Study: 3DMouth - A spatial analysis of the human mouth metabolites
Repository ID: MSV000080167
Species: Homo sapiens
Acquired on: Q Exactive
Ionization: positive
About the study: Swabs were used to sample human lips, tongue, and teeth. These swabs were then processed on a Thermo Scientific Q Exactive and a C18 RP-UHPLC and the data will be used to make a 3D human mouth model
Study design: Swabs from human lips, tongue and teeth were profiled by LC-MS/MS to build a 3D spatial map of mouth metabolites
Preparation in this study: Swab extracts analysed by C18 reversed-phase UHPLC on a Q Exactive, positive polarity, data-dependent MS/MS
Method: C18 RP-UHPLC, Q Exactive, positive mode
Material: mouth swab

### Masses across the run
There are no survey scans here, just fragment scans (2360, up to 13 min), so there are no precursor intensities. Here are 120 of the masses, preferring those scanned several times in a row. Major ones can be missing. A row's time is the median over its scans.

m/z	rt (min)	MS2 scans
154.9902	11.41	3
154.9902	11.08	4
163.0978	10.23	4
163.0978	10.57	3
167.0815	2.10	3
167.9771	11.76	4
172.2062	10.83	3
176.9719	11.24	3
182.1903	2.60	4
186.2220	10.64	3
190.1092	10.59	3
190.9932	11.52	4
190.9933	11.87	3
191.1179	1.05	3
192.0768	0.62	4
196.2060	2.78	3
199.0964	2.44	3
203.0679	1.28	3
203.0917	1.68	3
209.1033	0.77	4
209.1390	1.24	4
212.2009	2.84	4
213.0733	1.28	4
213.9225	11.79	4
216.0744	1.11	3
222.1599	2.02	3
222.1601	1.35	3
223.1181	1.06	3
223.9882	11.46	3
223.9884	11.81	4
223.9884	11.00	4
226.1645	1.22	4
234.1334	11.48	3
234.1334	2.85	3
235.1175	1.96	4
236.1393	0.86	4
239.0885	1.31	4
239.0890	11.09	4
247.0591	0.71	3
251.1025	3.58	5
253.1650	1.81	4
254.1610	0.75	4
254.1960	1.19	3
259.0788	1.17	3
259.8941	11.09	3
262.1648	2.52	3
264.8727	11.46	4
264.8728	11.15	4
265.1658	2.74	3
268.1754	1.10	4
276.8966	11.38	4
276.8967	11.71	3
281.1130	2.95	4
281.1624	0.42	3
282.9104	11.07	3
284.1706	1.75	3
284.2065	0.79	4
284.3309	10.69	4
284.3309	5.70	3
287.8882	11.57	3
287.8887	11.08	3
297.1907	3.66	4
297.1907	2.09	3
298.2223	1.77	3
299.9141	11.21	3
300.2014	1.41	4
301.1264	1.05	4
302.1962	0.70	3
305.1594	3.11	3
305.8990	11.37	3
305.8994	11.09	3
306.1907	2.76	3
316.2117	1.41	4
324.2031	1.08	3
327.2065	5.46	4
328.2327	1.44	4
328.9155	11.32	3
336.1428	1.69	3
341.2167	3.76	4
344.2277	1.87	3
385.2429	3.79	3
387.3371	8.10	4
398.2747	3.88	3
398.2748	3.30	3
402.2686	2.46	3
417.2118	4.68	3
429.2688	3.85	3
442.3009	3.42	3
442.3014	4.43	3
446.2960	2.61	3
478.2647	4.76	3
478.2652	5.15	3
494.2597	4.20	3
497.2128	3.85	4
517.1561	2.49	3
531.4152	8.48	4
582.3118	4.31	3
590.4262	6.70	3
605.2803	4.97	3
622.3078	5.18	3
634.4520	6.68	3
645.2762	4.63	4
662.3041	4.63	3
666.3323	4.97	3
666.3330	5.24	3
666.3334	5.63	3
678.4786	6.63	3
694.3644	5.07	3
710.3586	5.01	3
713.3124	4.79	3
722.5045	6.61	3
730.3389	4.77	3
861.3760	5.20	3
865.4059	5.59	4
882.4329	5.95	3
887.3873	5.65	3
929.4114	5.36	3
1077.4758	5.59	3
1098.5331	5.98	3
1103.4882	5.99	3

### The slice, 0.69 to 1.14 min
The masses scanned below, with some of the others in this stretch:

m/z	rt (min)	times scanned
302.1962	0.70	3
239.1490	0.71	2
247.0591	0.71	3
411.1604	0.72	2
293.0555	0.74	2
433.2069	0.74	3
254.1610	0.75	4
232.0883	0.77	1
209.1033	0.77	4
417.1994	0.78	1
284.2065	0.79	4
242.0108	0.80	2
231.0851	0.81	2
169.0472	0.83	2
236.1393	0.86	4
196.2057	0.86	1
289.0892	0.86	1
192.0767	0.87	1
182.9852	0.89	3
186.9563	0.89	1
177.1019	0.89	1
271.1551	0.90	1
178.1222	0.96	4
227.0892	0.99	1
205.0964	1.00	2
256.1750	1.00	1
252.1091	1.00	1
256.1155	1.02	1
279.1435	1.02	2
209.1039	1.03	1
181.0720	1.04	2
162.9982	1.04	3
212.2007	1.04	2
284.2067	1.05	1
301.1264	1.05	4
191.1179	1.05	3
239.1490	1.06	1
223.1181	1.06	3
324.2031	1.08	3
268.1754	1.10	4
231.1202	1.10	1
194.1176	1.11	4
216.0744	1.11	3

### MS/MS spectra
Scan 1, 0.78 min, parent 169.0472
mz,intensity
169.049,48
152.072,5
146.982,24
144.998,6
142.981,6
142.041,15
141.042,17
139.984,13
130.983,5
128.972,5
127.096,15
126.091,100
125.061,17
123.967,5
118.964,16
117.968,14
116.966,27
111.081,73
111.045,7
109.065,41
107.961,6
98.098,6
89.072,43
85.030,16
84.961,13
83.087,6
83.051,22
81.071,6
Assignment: Best ion formula, uncertain: C6H10NaO4+. A better scan would help confirm this. Some main peaks are unassigned, so the spectrum may be mixed.

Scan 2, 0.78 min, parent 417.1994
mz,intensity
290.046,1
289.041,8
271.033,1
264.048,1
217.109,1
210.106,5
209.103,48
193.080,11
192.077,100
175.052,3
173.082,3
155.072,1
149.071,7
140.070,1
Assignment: Best ion formula, uncertain: C18H25N8O4+. This ion alone may not settle the call. Estimated probability 0.78.
Peak formulas, by exact mass: 289.041 C9H5N8O4+; 209.103 C9H13N4O2+; 192.077 C9H10N3O2+; 149.071 C8H9N2O+

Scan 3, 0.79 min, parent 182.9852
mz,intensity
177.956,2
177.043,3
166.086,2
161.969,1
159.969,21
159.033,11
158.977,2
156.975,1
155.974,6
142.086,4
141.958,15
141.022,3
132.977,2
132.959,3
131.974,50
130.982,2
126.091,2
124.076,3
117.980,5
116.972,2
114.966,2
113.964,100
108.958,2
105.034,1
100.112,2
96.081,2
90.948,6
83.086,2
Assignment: Reads as inorganic or metal-containing ion. Estimated probability 0.80.

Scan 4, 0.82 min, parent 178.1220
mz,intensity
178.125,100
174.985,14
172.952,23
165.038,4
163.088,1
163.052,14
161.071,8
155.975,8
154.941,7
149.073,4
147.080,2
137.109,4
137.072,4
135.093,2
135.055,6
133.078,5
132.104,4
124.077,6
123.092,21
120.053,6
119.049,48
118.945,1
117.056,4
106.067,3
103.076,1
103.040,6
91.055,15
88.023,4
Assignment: The ion is C11H16NO+.

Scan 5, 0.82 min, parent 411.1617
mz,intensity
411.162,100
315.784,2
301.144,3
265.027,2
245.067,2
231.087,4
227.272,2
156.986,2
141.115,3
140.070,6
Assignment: The ion is C18H28NaO9+. This ion alone may not settle the call.

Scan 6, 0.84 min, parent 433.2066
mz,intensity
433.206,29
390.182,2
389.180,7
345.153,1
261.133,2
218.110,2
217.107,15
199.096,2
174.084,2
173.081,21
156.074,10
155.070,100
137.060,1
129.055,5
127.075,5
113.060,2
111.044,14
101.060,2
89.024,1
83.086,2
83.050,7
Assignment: Tentatively 1,4,7,14,17,20-hexaoxacyclohexacosane-8,13,21,26-tetrone, O=C1CCCCC(=O)OCCOCCOC(=O)CCCCC(=O)OCCOCCO1 (C20H32O10, [M+H]+). Estimated probability 0.67. Class: Carboxylic acids and derivatives.
Ranked candidates for C20H32O10 [M+H]+: 1,4,7,14,17,20-hexaoxacyclohexacosane-8,13,21,26-tetrone, O=C1CCCCC(=O)OCCOCCOC(=O)CCCCC(=O)OCCOCCO1 (0.67); none of these (0.33)
Peak formulas, by exact mass: 433.206 precursor; 389.180 C18H29O9+ (loss of C2H4O); 217.107 C10H17O5+; 129.055 C6H9O3+; 127.075 C7H11O2+; 111.044 C6H7O2+; 83.050 C5H7O+

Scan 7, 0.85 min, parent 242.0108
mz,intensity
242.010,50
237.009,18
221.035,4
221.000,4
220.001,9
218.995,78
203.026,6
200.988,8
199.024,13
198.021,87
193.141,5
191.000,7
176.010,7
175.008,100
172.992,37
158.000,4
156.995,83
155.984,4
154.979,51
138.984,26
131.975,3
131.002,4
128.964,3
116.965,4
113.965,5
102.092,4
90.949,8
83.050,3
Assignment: Probably not a sample metabolite as such: iron adduct ion, FeC8H12NO4+. Estimated probability 0.91.

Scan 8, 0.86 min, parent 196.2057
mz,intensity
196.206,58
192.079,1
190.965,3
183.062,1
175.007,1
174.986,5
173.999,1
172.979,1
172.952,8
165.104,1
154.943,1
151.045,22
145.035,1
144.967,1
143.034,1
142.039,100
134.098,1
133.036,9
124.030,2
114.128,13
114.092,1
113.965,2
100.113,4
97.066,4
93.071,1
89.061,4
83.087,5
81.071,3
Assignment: The ion is C13H26N+. A better scan would help confirm this. Some main peaks are unassigned, so the spectrum may be mixed.

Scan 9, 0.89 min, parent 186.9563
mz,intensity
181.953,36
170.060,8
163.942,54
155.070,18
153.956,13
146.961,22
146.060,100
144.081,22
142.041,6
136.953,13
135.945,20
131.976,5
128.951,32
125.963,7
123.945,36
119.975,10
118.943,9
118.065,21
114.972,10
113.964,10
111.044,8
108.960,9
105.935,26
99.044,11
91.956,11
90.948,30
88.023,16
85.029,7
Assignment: Reads as inorganic or metal-containing ion. Estimated probability 0.80.

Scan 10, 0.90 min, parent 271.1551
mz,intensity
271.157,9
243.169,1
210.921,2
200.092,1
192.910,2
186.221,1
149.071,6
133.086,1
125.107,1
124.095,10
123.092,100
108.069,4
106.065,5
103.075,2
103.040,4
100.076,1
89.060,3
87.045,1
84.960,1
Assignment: Ion C15H19N4O+, likely [M+H]+ of C15H18N4O; structure open. Estimated probability 0.90. Class: Benzene and substituted derivatives.
Ranked candidates for C15H18N4O [M+H]+: 1,3-bis(5-amino-2-methylphenyl)urea, Cc1ccc(N)cc1NC(=O)Nc1cc(N)ccc1C (0.11); 1,3-bis(3-amino-4-methylphenyl)urea, Cc1ccc(NC(=O)Nc2ccc(C)c(N)c2)cc1N (0.11); 1,3-bis(3-amino-2-methylphenyl)urea, Cc1c(N)cccc1NC(=O)Nc1cccc(N)c1C (0.06); 1-(3-amino-4-methylphenyl)-3-(5-amino-2-methylphenyl)urea, Cc1ccc(NC(=O)Nc2cc(N)ccc2C)cc1N (0.04); none of these (0.68)
Peak formulas, by exact mass: 271.157 precursor; 149.071 C8H9N2O+; 123.092 C7H11N2+; 106.065 C7H8N+

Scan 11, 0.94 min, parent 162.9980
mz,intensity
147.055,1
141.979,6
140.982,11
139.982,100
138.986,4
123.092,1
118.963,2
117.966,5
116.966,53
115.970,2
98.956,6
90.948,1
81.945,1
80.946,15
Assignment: Reads as inorganic or metal-containing ion. Estimated probability 0.80.

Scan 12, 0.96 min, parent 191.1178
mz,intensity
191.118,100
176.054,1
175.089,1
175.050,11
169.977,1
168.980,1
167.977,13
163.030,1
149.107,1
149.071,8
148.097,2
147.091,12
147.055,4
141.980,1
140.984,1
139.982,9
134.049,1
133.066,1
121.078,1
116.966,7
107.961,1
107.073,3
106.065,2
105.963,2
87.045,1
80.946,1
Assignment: Best ion formula, uncertain: C11H15N2O+. A better scan would help confirm this.

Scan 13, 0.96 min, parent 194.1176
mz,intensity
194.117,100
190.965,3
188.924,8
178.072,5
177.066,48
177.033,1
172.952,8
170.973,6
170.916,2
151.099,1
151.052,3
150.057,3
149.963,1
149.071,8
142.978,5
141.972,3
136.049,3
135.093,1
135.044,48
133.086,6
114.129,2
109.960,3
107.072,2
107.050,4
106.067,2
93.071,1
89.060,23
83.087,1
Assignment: The ion is C11H16NO2+.

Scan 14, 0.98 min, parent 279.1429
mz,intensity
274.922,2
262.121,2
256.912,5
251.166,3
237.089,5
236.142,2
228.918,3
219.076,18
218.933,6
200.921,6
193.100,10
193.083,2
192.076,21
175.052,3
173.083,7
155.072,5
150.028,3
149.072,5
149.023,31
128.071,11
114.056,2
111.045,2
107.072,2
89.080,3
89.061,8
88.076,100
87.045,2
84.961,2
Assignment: Ion C13H19N4O3+, likely [M+H]+ of C13H18N4O3; structure open. Estimated probability 0.89.
Peak formulas, by exact mass: 219.076 C11H11N2O3+ (loss of C2H8N2); 192.076 C9H10N3O2+ (loss of C4H9NO); 149.072 C8H9N2O+; 149.023 C8H5O3+; 128.071 C6H10NO2+; 88.076 C4H10NO+

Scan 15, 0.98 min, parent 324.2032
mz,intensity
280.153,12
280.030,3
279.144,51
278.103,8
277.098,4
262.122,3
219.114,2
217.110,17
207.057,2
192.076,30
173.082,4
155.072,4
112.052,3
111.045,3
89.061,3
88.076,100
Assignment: Neutral losses: C2H7N to 279.144. By mass alone: 88.076 C4H10NO+. Formula candidates: C14H30NO7+, score 0.21.

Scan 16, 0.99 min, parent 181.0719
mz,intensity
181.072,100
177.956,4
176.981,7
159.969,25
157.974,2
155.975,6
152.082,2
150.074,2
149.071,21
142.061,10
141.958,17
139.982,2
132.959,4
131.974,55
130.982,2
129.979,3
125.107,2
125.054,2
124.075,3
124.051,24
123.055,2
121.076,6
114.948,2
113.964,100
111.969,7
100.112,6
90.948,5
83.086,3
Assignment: The ion is C7H9N4O2+. Some main peaks are unassigned, so the spectrum may be mixed.

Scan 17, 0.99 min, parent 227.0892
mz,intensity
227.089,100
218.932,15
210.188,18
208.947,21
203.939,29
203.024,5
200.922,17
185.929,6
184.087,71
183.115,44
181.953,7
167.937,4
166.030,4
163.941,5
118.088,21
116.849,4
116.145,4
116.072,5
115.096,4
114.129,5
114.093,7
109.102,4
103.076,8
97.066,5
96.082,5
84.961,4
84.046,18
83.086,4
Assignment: Reads as inorganic or metal-containing ion. A better scan would help confirm this. Estimated probability 0.78.

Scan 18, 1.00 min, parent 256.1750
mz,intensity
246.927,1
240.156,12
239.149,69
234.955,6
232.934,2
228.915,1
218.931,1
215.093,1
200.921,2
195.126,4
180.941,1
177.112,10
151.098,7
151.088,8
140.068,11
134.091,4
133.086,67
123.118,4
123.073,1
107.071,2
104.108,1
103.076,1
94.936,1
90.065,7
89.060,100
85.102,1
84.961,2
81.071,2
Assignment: Likely pentaethylene glycol, OCCOCCOCCOCCOCCO (C10H22O6, [M+NH4]+). Estimated probability 0.89. Class: Organooxygen compounds.
Ranked candidates for C10H22O6 [M+NH4]+: pentaethylene glycol, OCCOCCOCCOCCOCCO (0.89); none of these (0.11)
Peak formulas, by exact mass: 239.149 C10H23O6+ (loss of NH3); 177.112 C8H17O4+ (piece *CCOCCOCCOCCO); 151.098 C6H15O4+ (piece *OCCOCCOCCO); 89.060 C4H9O2+ (piece *CCOCCO)

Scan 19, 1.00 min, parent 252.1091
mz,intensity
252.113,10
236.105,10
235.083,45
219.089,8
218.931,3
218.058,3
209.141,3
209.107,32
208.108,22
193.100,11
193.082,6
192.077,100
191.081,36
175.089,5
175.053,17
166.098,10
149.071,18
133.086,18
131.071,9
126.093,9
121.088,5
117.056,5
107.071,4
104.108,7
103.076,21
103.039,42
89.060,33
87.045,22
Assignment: Ion C10H14N5O3+, likely [M+H]+ of C10H13N5O3; structure open. Estimated probability 0.86.
Peak formulas, by exact mass: 252.113 precursor; 235.083 C10H11N4O3+ (loss of NH3); 192.077 C9H10N3O2+ (loss of CH4N2O); 175.053 C9H7N2O2+ (loss of CH7N3O); 166.098 C8H12N3O+ (loss of C2H2N2O2); 149.071 C8H9N2O+; 131.071 C6H11O3+; 126.093 C7H12NO+; 117.056 C5H9O3+; 107.071 C4H11O3+; 103.076 C5H11O2+; 103.039 C4H7O3+; 89.060 C4H9O2+; 87.045 C4H7O2+

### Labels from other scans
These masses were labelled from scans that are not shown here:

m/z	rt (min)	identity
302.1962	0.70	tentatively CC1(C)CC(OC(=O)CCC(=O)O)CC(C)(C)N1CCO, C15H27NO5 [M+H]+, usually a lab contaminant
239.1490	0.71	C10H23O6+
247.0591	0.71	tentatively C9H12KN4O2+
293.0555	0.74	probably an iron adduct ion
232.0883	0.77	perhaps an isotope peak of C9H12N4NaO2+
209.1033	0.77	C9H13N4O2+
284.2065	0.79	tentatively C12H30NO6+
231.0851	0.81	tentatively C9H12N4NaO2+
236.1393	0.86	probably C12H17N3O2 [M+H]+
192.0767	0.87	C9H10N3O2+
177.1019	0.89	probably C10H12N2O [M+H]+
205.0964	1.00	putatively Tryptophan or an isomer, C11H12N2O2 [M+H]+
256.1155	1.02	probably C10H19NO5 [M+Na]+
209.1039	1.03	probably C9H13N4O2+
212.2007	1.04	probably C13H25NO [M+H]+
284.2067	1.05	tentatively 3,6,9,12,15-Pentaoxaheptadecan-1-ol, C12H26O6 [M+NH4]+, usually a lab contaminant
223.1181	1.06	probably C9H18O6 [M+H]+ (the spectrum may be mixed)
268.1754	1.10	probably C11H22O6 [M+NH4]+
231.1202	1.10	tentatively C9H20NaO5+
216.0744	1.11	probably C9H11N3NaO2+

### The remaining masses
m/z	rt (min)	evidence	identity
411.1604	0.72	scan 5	probably C18H28NaO9+
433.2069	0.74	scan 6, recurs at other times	tentatively 1,4,7,14,17,20-hexaoxacyclohexacosane-8,13,21,26-tetrone, C20H32O10 [M+H]+, usually a lab contaminant (perhaps background, or a peak's tail)
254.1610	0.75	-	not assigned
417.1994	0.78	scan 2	tentatively C18H25N8O4+
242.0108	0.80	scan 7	probably an iron adduct ion
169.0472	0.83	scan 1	tentatively C6H10NaO4+ (the spectrum may be mixed)
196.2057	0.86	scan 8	probably C13H26N+ (the spectrum may be mixed)
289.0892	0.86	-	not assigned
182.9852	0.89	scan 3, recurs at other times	probably an inorganic or metal-containing ion (perhaps background, or a peak's tail)
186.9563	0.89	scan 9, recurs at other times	probably an inorganic or metal-containing ion (perhaps background, or a peak's tail)
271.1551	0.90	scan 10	probably C15H18N4O [M+H]+
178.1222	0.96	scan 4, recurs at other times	probably C11H16NO+ (perhaps background, or a peak's tail)
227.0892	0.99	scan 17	probably an inorganic or metal-containing ion
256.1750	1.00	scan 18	likely pentaethylene glycol, C10H22O6 [M+NH4]+, usually a lab contaminant
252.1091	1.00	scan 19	probably C10H13N5O3 [M+H]+
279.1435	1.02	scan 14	probably C13H18N4O3 [M+H]+
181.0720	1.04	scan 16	probably C7H9N4O2+ (the spectrum may be mixed)
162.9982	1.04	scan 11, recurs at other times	probably an inorganic or metal-containing ion (perhaps background, or a peak's tail)
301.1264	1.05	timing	probably [M+Na]+ of the molecule that gives 279.1435 (C13H18N4O3)
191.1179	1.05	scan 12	tentatively C11H15N2O+
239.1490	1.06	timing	probably [M+H]+ of the molecule that gives 256.1750 (likely pentaethylene glycol), usually a lab contaminant
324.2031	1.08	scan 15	not assigned
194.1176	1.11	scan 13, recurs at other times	probably C11H16NO2+ (perhaps background, or a peak's tail)

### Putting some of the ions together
- At 1.00 min, 2 masses probably come from one molecule, likely pentaethylene glycol (C10H22O6), usually a lab contaminant: 256.1750 [M+NH4]+ and 239.1490 [M+H]+.
- At 1.02 min, 2 masses probably come from one molecule, C13H18N4O3: 279.1435 [M+H]+ and 301.1264 [M+Na]+.